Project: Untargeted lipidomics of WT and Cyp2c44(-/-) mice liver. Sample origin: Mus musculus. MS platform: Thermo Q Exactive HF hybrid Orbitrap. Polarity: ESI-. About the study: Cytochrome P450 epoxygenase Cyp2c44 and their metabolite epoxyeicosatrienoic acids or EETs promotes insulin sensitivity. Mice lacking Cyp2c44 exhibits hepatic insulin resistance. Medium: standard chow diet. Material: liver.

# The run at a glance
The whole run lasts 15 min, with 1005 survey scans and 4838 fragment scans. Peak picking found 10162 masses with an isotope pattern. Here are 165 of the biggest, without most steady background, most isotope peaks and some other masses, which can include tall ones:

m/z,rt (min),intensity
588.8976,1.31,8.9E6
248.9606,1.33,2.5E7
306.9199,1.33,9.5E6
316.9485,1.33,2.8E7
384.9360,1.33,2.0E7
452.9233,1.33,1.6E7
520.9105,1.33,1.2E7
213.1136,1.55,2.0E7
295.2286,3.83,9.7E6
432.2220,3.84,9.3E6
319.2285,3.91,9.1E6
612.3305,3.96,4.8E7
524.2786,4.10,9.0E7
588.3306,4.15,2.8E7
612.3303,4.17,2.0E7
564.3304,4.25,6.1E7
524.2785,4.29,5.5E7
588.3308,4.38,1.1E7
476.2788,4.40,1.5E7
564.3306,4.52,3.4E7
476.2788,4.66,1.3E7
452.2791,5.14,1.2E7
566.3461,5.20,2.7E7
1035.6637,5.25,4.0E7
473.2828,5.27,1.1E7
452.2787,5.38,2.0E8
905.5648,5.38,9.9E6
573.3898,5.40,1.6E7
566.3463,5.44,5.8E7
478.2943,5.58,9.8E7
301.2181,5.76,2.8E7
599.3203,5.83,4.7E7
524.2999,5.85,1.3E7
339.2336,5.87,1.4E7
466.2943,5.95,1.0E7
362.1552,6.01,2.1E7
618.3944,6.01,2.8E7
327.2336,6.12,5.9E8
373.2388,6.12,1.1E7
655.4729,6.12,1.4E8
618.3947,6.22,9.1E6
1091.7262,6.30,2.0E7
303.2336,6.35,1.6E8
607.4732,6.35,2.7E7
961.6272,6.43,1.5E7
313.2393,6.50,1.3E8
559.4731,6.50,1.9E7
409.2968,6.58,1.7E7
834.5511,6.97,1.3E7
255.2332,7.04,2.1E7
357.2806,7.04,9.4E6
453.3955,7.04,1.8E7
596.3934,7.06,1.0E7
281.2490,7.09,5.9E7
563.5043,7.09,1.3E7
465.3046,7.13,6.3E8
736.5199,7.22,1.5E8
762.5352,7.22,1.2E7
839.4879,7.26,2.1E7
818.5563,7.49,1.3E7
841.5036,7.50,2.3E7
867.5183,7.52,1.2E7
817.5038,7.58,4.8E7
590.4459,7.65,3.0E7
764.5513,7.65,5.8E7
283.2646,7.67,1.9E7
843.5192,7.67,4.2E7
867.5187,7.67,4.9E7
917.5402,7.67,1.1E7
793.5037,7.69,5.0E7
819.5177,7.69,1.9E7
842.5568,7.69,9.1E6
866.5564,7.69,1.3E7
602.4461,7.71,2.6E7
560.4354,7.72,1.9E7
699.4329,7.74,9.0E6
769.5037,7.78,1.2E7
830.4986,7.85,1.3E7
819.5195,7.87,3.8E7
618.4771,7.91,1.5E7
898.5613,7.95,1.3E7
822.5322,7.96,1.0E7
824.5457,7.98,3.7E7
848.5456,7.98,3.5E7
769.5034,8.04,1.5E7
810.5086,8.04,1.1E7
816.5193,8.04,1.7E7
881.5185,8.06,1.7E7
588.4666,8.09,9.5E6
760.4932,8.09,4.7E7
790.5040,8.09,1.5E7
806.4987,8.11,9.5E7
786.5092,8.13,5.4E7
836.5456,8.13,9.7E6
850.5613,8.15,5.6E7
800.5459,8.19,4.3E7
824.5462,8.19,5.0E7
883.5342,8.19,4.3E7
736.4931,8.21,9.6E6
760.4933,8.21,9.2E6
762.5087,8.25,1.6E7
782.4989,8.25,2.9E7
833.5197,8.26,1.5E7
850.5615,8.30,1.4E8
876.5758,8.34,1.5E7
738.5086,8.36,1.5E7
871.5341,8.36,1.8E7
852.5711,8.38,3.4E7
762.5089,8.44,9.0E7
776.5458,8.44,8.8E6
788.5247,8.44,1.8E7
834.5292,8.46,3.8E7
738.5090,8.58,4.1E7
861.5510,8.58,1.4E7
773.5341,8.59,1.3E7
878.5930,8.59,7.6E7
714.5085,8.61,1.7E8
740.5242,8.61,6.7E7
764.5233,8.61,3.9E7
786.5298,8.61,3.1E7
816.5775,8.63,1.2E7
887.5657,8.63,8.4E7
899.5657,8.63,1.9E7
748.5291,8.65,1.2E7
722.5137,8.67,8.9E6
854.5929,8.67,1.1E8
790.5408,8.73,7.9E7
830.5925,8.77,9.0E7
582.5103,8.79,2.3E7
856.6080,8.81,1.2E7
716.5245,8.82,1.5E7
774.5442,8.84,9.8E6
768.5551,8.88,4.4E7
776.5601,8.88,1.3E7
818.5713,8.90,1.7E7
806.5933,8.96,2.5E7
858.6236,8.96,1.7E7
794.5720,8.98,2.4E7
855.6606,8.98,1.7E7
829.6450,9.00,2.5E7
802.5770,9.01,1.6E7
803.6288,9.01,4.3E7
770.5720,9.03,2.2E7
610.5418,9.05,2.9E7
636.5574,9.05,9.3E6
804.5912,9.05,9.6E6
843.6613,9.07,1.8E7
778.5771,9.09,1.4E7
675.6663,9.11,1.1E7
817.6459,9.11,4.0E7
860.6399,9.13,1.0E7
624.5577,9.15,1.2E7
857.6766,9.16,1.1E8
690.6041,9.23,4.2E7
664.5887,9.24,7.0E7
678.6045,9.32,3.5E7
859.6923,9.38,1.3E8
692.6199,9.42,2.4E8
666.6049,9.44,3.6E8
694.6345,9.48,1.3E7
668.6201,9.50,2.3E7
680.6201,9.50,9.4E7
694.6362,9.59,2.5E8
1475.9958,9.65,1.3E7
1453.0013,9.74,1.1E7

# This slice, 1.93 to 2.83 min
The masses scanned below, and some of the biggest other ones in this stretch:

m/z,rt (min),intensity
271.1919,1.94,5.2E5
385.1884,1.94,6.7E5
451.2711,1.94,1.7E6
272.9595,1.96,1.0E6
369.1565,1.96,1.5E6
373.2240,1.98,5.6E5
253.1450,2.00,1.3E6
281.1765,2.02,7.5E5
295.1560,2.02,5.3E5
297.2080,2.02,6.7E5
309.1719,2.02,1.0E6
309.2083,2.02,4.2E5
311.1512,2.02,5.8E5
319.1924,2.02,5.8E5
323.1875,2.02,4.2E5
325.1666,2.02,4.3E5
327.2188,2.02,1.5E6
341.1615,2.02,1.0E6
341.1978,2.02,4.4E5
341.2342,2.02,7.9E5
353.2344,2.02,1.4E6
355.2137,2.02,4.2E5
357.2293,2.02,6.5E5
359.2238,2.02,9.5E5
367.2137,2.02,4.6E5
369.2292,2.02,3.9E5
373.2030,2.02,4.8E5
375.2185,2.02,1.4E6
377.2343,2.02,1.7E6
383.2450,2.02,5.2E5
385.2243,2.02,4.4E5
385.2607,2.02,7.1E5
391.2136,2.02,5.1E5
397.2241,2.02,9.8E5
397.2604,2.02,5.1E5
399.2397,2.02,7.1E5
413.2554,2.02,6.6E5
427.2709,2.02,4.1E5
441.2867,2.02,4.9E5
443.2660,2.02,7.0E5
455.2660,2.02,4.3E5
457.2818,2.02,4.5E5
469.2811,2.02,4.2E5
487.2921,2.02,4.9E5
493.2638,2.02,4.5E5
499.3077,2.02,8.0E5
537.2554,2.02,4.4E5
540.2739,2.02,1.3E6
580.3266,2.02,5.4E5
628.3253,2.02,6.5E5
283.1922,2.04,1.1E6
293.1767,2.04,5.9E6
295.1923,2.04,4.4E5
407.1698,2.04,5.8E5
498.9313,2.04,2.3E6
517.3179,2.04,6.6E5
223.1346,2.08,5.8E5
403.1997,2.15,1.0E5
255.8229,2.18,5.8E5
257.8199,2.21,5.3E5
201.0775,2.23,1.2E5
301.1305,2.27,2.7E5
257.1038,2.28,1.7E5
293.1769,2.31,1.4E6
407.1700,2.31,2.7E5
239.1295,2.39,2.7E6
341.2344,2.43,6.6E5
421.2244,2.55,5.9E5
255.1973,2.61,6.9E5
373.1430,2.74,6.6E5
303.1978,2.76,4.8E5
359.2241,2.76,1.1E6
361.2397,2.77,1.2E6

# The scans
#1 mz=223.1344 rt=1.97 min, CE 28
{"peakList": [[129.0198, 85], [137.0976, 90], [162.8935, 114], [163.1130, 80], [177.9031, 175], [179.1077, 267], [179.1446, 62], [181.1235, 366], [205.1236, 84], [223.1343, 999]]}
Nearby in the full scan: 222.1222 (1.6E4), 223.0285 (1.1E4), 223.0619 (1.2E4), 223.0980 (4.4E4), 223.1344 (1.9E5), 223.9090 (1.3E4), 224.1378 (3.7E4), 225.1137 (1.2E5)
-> The ion is C13H19O3-.
Peaks: 137.0976: C9H13O- loss of C4H6O2; 163.1130: C11H15O- loss of C2H4O2; 179.1077: C11H15O2- loss of C2H4O; 179.1446: C12H19O- loss of CO2; 181.1235: C11H17O2- loss of C2H2O; 205.1236: C13H17O2- loss of H2O; 223.1343: precursor

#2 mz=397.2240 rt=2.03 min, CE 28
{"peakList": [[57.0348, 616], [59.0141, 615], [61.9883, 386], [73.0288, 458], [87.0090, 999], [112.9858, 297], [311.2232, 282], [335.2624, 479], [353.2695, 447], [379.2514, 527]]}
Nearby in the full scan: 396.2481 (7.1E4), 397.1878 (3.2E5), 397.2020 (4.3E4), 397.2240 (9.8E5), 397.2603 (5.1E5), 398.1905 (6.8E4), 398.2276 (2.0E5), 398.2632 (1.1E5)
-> Ion formula probably C21H33O7-.
Peaks: 57.0348: C3H5O-; 59.0141: C2H3O2-; 73.0288: C3H5O2-; 87.0090: C3H3O3-; 311.2232: C18H31O4- loss of C3H2O3

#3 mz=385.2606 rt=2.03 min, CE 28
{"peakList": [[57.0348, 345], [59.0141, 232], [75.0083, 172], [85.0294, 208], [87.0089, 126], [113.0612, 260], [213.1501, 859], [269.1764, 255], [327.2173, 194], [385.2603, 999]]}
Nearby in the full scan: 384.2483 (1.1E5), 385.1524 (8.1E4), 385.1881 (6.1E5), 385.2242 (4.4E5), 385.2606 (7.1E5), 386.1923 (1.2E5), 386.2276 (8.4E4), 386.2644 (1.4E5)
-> C21H37O6-; most likely C21H38O6 as [M-H]-. No structure assigned. The spectrum may be mixed.
Peaks: 57.0348: C3H5O-; 59.0141: C2H3O2-; 75.0083: C2H3O3-; 85.0294: C4H5O2-; 87.0089: C3H3O3-; 113.0612: C6H9O2-; 213.1501: C12H21O3-; 269.1764: C15H25O4-; 327.2173: C18H31O5- loss of C3H6O; 385.2603: precursor
Candidates for C21H38O6 [M-H]-, with the chance of each: 6-deoxyerythronolide B, CCC1OC(=O)C(C)C(O)C(C)C(O)C(C)CC(C)C(=O)C(C)C(O)C1C 0.18; CCCC1OC(=O)C(C)C(O)C(C)C(O)C(C)CCC(=O)C(C)C(O)C1C 0.04; not listed 0.78

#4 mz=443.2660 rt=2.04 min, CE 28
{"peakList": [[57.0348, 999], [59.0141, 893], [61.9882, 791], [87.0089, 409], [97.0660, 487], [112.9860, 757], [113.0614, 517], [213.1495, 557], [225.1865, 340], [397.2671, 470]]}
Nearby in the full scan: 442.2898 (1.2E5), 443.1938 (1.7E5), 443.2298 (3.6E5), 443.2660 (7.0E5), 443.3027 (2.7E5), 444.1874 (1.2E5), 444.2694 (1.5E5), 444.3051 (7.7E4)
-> Ion formula probably C23H39O8-. Another ion of the same compound would help confirm this. The spectrum may be mixed.
Peaks: 57.0348: C3H5O-; 59.0141: C2H3O2-; 87.0089: C3H3O3-; 97.0660: C6H9O-; 113.0614: C6H9O2-; 213.1495: C12H21O3-; 225.1865: C14H25O2-

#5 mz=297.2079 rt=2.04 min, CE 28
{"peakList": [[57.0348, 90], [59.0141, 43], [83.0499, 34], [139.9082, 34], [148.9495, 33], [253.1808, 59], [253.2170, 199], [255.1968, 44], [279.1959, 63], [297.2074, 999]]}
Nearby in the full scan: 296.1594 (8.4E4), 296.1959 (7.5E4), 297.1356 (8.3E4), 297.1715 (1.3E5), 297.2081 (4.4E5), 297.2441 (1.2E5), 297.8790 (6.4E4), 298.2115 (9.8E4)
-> The ion is C17H29O4-.
Peaks: 57.0348: C3H5O-; 59.0141: C2H3O2-; 83.0499: C5H7O-; 253.1808: C15H25O3- loss of C2H4O; 253.2170: C16H29O2- loss of CO2; 255.1968: C15H27O3- loss of C2H2O; 279.1959: C17H27O3- loss of H2O; 297.2074: precursor

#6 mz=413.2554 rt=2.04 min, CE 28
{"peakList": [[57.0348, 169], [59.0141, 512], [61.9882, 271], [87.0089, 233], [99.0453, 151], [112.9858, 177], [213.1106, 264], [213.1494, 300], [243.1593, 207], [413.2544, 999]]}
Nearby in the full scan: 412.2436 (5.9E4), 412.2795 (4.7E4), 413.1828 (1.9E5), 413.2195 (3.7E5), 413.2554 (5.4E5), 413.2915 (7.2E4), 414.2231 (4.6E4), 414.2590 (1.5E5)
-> Ion formula probably C22H37O7-. Another ion of the same compound would help confirm this. The spectrum may be mixed.
Peaks: 57.0348: C3H5O-; 59.0141: C2H3O2-; 87.0089: C3H3O3-; 99.0453: C5H7O2-; 213.1494: C12H21O3-; 413.2544: precursor

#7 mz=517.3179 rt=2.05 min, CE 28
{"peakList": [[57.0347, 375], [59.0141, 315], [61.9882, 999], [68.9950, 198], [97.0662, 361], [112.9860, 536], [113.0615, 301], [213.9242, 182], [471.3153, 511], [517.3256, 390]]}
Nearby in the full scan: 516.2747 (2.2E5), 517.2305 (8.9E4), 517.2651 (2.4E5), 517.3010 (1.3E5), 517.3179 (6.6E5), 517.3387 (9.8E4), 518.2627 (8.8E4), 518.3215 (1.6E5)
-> By mass alone: 113.0615 C6H9O2-, 97.0662 C6H9O-, 59.0141 C2H3O2-, 57.0347 C3H5O-. No confident formula. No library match.

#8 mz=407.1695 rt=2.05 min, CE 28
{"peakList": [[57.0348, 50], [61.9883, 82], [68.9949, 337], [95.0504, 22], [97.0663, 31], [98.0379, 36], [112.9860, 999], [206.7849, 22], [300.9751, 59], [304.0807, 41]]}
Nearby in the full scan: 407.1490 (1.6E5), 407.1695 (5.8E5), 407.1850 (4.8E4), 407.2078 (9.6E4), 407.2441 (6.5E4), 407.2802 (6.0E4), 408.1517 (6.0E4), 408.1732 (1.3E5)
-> [M+CF3COO]- of C17H26O4; best candidate, uncertain: CC(C)(C)C1=CC(O)(CCC(=O)O)C=C(C(C)(C)C)C1=O. Another ion of the same compound would help confirm this.
Peaks: 57.0348: C3H5O-; 68.9949: CF3-; 112.9860: C2F3O2-

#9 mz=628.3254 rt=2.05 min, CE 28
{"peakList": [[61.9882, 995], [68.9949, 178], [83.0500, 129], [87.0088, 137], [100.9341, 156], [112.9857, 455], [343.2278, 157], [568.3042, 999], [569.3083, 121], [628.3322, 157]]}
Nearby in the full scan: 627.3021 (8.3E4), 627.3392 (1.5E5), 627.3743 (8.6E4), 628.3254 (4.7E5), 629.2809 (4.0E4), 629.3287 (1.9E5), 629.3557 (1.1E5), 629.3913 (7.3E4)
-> The ion is best explained as C36H45F3NO5-.
Peaks: 83.0500: C5H7O-; 87.0088: C3H3O3-; 112.9857: C2F3O2-; 343.2278: C22H31O3-; 568.3042: C34H41F3NO3- loss of C2H4O2; 628.3322: precursor

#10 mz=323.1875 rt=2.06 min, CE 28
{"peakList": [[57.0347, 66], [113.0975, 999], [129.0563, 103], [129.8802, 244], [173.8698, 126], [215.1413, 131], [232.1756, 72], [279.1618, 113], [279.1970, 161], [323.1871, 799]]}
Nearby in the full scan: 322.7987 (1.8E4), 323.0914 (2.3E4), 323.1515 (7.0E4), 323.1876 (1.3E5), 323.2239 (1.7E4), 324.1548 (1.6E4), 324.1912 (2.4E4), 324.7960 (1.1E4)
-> Ion formula probably C18H27O5-. Another ion of the same compound would help confirm this. The spectrum may be mixed.
Peaks: 57.0347: C3H5O-; 113.0975: C7H13O-; 129.0563: C6H9O3-; 279.1970: C17H27O3- loss of CO2; 323.1871: precursor

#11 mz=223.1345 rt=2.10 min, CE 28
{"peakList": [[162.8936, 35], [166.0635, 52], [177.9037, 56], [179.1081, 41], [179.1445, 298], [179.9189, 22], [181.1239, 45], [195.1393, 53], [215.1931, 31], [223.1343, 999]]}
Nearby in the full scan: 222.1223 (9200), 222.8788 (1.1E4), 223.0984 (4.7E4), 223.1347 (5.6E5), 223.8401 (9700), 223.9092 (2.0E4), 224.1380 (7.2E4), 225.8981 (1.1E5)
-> The ion is C13H19O3-.
Peaks: 166.0635: C9H10O3-•; 179.1081: C11H15O2- loss of C2H4O; 179.1445: C12H19O- loss of CO2; 181.1239: C11H17O2- loss of C2H2O; 195.1393: C12H19O2- loss of CO; 223.1343: precursor

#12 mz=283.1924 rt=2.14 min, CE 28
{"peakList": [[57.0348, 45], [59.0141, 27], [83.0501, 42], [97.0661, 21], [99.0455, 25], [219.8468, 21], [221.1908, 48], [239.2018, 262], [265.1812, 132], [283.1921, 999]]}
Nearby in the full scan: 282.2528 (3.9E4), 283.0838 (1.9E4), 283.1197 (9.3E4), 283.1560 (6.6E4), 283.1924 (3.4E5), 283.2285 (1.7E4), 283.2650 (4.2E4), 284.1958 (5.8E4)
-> The ion is C16H27O4-.
Peaks: 57.0348: C3H5O-; 59.0141: C2H3O2-; 83.0501: C5H7O-; 97.0661: C6H9O-; 99.0455: C5H7O2-; 221.1908: C15H25O- loss of CH2O3; 239.2018: C15H27O2- loss of CO2; 265.1812: C16H25O3- loss of H2O; 283.1921: precursor

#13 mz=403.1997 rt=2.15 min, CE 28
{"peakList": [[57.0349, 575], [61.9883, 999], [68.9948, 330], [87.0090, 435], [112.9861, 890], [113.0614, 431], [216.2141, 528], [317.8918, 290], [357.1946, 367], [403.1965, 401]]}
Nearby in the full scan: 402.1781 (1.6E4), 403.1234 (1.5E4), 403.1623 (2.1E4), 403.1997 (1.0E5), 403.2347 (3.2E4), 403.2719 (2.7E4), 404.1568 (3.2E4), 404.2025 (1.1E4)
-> Mass differences fit CH2O2 to 357.1946. By mass alone: 113.0614 C6H9O2-, 87.0090 C3H3O3-, 57.0349 C3H5O-. No confident formula. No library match. The spectrum may be mixed.

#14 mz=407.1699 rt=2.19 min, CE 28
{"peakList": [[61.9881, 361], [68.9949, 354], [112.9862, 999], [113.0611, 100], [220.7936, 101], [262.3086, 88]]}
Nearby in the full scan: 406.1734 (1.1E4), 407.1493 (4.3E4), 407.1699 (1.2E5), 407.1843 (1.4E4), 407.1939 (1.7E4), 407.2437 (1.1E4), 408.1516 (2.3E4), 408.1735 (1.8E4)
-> The ion is C19H26F3O6-. Another ion of the same compound would help confirm this.
Peaks: 68.9949: CF3-; 112.9862: C2F3O2-; 113.0611: C6H9O2-

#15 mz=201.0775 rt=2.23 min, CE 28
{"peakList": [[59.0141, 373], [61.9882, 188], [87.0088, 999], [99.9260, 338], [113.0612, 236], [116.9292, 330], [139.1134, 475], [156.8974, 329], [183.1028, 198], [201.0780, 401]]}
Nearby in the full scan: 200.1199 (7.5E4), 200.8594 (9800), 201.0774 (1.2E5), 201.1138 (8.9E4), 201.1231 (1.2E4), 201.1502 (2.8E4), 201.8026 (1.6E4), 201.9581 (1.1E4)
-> Ion formula probably C9H13O5-. This spectrum alone may not be enough to confirm it. The spectrum may be mixed.
Peaks: 59.0141: C2H3O2-; 87.0088: C3H3O3-; 113.0612: C6H9O2- loss of C3H4O3; 201.0780: precursor

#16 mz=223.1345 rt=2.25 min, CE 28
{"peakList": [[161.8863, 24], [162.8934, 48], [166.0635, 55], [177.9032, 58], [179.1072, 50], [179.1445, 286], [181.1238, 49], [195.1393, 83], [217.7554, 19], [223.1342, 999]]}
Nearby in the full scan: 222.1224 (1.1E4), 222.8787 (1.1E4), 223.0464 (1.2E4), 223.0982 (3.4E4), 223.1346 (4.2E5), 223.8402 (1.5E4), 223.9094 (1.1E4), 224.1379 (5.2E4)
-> The ion is C13H19O3-.
Peaks: 166.0635: C9H10O3-•; 179.1072: C11H15O2- loss of C2H4O; 179.1445: C12H19O- loss of CO2; 181.1238: C11H17O2- loss of C2H2O; 195.1393: C12H19O2- loss of CO; 223.1342: precursor

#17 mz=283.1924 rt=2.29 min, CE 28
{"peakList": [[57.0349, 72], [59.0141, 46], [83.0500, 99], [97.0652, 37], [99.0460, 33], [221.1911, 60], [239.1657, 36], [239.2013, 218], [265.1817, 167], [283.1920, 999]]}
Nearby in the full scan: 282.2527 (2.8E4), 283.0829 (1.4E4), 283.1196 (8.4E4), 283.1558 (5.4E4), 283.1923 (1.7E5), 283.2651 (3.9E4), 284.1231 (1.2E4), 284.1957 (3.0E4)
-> C16H27O4-; most likely C16H28O4 as [M-H]-. No structure assigned. The spectrum may be mixed.
Peaks: 57.0349: C3H5O-; 59.0141: C2H3O2-; 83.0500: C5H7O-; 97.0652: C6H9O-; 99.0460: C5H7O2-; 221.1911: C15H25O- loss of CH2O3; 239.1657: C14H23O3- loss of C2H4O; 239.2013: C15H27O2- loss of CO2; 265.1817: C16H25O3- loss of H2O; 283.1920: precursor

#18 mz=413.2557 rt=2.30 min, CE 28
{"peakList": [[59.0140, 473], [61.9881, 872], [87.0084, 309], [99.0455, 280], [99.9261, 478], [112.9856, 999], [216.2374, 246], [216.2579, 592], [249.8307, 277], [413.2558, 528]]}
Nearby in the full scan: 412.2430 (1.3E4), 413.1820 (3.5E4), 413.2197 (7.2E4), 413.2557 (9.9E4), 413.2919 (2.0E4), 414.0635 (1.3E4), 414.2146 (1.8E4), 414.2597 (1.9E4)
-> Ion formula probably C22H37O7-. A better scan would help confirm this. Much of the strong signal is not assigned to this ion. The spectrum may be mixed.

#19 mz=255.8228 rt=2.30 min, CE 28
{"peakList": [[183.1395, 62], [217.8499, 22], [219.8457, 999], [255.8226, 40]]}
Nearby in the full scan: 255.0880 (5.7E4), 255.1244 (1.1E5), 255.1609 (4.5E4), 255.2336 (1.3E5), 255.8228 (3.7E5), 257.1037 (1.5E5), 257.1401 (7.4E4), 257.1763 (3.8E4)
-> Reads as inorganic or metal-containing ion. A better scan would help confirm this. The spectrum may be mixed.

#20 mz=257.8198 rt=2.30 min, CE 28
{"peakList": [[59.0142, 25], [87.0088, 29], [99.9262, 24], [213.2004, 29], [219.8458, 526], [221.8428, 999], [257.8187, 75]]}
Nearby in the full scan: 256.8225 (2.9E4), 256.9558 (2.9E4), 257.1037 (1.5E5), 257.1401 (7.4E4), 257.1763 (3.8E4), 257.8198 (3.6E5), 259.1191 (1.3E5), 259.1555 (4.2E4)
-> Reads as inorganic or metal-containing ion.

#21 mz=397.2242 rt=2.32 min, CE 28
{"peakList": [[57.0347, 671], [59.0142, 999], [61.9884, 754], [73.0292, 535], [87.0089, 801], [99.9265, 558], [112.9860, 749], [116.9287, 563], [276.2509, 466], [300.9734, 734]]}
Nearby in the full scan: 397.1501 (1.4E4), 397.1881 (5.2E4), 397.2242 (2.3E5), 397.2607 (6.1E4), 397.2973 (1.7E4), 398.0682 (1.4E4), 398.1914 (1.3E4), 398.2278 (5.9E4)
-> Ion formula probably C21H33O7-. A better scan would help confirm this.

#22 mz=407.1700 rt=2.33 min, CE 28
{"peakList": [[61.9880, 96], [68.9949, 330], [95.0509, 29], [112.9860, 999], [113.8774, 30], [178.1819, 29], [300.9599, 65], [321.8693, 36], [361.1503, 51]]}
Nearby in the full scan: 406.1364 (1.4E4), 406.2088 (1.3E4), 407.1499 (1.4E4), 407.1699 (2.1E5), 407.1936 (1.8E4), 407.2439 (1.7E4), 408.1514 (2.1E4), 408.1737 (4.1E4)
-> [M+CF3COO]- of C17H26O4; best candidate, uncertain: CC(C)(C)C1=CC(O)(CCC(=O)O)C=C(C(C)(C)C)C1=O. Another ion of the same compound would help confirm this.
Peaks: 68.9949: CF3-; 112.9860: C2F3O2-

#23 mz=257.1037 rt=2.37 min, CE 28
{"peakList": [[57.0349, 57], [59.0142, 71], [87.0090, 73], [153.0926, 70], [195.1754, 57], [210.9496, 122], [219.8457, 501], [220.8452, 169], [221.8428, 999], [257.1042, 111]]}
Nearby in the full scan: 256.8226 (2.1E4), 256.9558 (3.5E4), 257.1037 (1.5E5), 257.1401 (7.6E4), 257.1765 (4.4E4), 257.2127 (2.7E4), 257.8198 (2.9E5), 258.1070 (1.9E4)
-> Ion formula probably C12H17O6-. Another ion of the same compound would help confirm this. Much of the strong signal is not assigned to this ion. The spectrum may be mixed.

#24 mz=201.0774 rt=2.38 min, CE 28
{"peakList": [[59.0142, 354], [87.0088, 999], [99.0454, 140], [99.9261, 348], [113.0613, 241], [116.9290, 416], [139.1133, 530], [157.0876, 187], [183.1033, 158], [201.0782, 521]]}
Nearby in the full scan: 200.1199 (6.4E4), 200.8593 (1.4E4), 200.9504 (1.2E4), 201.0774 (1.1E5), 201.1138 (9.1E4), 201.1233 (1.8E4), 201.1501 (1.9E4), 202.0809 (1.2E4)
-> Ion formula probably C9H13O5-. This spectrum alone may not be enough to confirm it. The spectrum may be mixed.
Peaks: 59.0142: C2H3O2-; 87.0088: C3H3O3-; 99.0454: C5H7O2-; 113.0613: C6H9O2- loss of C3H4O3; 157.0876: C8H13O3- loss of CO2; 201.0782: precursor

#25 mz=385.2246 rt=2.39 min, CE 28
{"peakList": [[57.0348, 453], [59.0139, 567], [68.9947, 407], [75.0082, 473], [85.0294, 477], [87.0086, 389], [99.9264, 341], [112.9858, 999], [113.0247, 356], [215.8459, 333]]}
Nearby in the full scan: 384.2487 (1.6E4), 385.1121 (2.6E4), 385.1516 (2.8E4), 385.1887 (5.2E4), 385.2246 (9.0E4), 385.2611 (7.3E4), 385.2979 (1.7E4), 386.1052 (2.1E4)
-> By mass alone: 113.0247 C5H5O3-, 87.0086 C3H3O3-, 85.0294 C4H5O2-, 59.0139 C2H3O2-, 57.0348 C3H5O-. Often a marker: 113.0247 (hexuronic acid or hexose fragment); isomers are possible. No confident formula. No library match. The spectrum may be mixed.

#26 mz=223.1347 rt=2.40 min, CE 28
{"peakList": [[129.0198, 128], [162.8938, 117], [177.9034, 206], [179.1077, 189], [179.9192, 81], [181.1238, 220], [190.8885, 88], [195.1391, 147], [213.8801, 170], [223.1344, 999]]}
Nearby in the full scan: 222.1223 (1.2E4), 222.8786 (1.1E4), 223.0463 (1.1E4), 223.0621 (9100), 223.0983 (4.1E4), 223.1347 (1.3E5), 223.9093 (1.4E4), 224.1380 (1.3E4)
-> The ion is C13H19O3-.

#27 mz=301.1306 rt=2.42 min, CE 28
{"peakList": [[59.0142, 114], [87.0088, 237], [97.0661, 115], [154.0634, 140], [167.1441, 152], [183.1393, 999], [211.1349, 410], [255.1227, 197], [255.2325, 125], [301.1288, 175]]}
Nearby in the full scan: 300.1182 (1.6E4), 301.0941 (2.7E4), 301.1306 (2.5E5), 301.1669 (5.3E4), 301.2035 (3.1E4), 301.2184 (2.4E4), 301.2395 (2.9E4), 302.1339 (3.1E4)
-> Ion formula probably C14H21O7-.
Peaks: 59.0142: C2H3O2-; 87.0088: C3H3O3-; 97.0661: C6H9O-; 154.0634: C8H10O3-•; 167.1441: C11H19O-; 183.1393: C11H19O2-; 211.1349: C12H19O3- loss of C2H2O4; 301.1288: precursor

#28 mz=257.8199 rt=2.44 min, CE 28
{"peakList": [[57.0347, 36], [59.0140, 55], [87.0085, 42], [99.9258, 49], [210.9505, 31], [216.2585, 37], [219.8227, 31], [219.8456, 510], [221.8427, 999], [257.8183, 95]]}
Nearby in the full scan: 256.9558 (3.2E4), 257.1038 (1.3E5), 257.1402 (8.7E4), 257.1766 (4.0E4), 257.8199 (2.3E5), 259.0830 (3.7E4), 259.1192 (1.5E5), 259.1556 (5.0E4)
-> Reads as inorganic or metal-containing ion.

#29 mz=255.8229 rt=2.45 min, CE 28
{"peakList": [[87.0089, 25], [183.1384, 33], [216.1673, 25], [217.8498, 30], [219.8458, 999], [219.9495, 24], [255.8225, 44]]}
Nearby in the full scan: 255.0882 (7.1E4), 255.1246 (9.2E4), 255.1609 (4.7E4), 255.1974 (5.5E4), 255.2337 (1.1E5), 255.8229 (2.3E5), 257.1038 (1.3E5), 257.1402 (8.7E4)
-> Reads as inorganic or metal-containing ion. A better scan would help confirm this. The spectrum may be mixed.

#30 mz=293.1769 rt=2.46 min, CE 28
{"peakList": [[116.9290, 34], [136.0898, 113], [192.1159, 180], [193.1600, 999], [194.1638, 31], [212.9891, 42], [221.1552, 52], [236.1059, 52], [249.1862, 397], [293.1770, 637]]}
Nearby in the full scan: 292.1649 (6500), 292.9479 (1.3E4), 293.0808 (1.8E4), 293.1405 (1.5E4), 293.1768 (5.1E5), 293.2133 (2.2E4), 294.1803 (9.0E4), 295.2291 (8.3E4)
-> Comes out with scan 22, and together they fit one molecule, C17H26O4, as [M+CF3COO]- there and [M-H]- here. That would make the ion C17H25O4-.
Peaks: 136.0898: C9H12O-•; 192.1159: C12H16O2-•; 193.1600: C13H21O-; 221.1552: C14H21O2- loss of C3H4O2; 249.1862: C16H25O2- loss of CO2; 293.1770: precursor

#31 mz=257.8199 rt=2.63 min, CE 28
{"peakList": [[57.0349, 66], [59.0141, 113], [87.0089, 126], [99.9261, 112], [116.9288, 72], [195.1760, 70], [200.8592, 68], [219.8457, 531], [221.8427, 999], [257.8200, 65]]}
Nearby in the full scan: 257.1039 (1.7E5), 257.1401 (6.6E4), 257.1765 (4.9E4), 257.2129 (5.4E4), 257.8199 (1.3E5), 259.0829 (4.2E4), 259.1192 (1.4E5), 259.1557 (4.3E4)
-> Reads as inorganic or metal-containing ion. A better scan would help confirm this. The spectrum may be mixed.

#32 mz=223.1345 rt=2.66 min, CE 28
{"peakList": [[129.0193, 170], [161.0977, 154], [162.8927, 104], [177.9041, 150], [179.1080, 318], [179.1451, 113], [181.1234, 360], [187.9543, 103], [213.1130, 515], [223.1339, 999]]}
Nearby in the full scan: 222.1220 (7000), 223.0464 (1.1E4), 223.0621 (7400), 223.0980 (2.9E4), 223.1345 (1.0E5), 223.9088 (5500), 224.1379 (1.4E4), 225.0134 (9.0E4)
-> Ion formula probably C13H19O3-.

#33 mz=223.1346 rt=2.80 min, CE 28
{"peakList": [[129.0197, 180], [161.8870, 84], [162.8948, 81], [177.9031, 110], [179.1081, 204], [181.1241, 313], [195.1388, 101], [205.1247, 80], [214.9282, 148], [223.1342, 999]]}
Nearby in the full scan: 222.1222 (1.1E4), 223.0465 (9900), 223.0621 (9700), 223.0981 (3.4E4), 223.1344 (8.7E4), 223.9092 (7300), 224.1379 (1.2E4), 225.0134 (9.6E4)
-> Ion formula probably C13H19O3-. A better scan would help confirm this.
Peaks: 179.1081: C11H15O2- loss of C2H4O; 181.1241: C11H17O2- loss of C2H2O; 195.1388: C12H19O2- loss of CO; 205.1247: C13H17O2- loss of H2O; 223.1342: precursor

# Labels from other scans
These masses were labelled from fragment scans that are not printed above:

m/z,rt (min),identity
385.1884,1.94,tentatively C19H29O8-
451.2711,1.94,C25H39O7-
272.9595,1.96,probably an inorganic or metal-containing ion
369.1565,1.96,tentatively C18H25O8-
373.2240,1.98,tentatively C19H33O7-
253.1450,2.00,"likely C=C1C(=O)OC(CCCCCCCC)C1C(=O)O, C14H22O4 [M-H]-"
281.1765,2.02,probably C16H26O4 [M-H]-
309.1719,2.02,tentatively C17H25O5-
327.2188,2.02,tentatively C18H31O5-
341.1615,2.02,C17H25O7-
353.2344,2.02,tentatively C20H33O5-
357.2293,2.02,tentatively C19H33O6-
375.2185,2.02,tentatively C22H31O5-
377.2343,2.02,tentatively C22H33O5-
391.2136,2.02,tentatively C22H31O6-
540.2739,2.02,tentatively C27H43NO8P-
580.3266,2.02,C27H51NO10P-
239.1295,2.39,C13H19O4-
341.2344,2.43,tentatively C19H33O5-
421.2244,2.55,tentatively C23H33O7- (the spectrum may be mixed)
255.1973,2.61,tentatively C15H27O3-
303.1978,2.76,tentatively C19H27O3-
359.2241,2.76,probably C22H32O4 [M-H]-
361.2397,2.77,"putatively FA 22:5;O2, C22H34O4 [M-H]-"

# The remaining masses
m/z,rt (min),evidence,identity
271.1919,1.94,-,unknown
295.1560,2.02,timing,probably [M+HCOO]- of the molecule that gives 309.1719 (tentatively C15H22O3)
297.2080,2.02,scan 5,C17H29O4-
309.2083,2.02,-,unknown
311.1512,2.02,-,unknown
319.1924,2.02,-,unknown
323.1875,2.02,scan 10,tentatively C18H27O5- (the spectrum may be mixed)
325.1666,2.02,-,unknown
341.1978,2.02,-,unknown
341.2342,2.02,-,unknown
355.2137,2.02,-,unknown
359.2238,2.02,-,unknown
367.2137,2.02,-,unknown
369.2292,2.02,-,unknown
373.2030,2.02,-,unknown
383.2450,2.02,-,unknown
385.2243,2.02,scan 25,unknown
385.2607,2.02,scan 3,probably C21H38O6 [M-H]- (the spectrum may be mixed)
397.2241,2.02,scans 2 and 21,tentatively C21H33O7-
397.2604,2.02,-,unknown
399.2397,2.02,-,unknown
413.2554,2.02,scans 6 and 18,tentatively C22H37O7- (the spectrum may be mixed)
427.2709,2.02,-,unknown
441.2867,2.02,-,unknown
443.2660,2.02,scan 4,tentatively C23H39O8- (the spectrum may be mixed)
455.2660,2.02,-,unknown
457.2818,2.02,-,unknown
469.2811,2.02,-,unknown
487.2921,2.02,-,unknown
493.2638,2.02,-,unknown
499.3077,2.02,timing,probably [2M-H]- of the molecule that gives 309.1719 (tentatively C15H22O3)
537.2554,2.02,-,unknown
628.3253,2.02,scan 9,C36H45F3NO5-
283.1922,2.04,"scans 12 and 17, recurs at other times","probably C16H28O4 [M-H]- (the spectrum may be mixed) (perhaps background, or a peak's tail)"
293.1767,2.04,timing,"probably [M-H]- of the molecule that gives 407.1698 (tentatively CC(C)(C)C1=CC(O)(CCC(=O)O)C=C(C(C)(C)C)C1=O), usually a lab contaminant"
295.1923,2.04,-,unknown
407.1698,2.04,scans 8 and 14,"tentatively CC(C)(C)C1=CC(O)(CCC(=O)O)C=C(C(C)(C)C)C1=O, C17H26O4 [M+CF3COO]-, usually a lab contaminant"
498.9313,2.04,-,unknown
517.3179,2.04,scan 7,unknown
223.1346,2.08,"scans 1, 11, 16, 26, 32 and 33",C13H19O3-
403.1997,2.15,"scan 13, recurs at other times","unknown (perhaps background, or a peak's tail)"
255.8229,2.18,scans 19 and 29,probably an inorganic or metal-containing ion
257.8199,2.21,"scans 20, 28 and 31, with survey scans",probably an isotope peak of 255.8229
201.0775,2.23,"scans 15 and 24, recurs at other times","tentatively C9H13O5- (the spectrum may be mixed) (perhaps background, or a peak's tail)"
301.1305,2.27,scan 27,tentatively C14H21O7-
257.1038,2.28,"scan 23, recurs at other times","tentatively C12H17O6- (the spectrum may be mixed) (perhaps background, or a peak's tail)"
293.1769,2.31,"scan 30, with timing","probably [M-H]- of the molecule that gives 407.1700 (tentatively CC(C)(C)C1=CC(O)(CCC(=O)O)C=C(C(C)(C)C)C1=O), usually a lab contaminant"
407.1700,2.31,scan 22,"tentatively CC(C)(C)C1=CC(O)(CCC(=O)O)C=C(C(C)(C)C)C1=O, C17H26O4 [M+CF3COO]-, usually a lab contaminant"
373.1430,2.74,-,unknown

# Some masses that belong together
- At 2.02 min, 3 masses probably come from one molecule, C15H22O3: 309.1719 [M+CH3COO]-, 295.1560 [M+HCOO]- and 499.3077 [2M-H]-.
- At 2.04 min, 2 masses probably come from one molecule, tentatively CC(C)(C)C1=CC(O)(CCC(=O)O)C=C(C(C)(C)C)C1=O (C17H26O4), usually a lab contaminant: 407.1698 [M+CF3COO]- and 293.1767 [M-H]-.
- At 2.31 min, 2 masses probably come from one molecule, tentatively CC(C)(C)C1=CC(O)(CCC(=O)O)C=C(C(C)(C)C)C1=O (C17H26O4), usually a lab contaminant: 407.1700 [M+CF3COO]- and 293.1769 [M-H]-.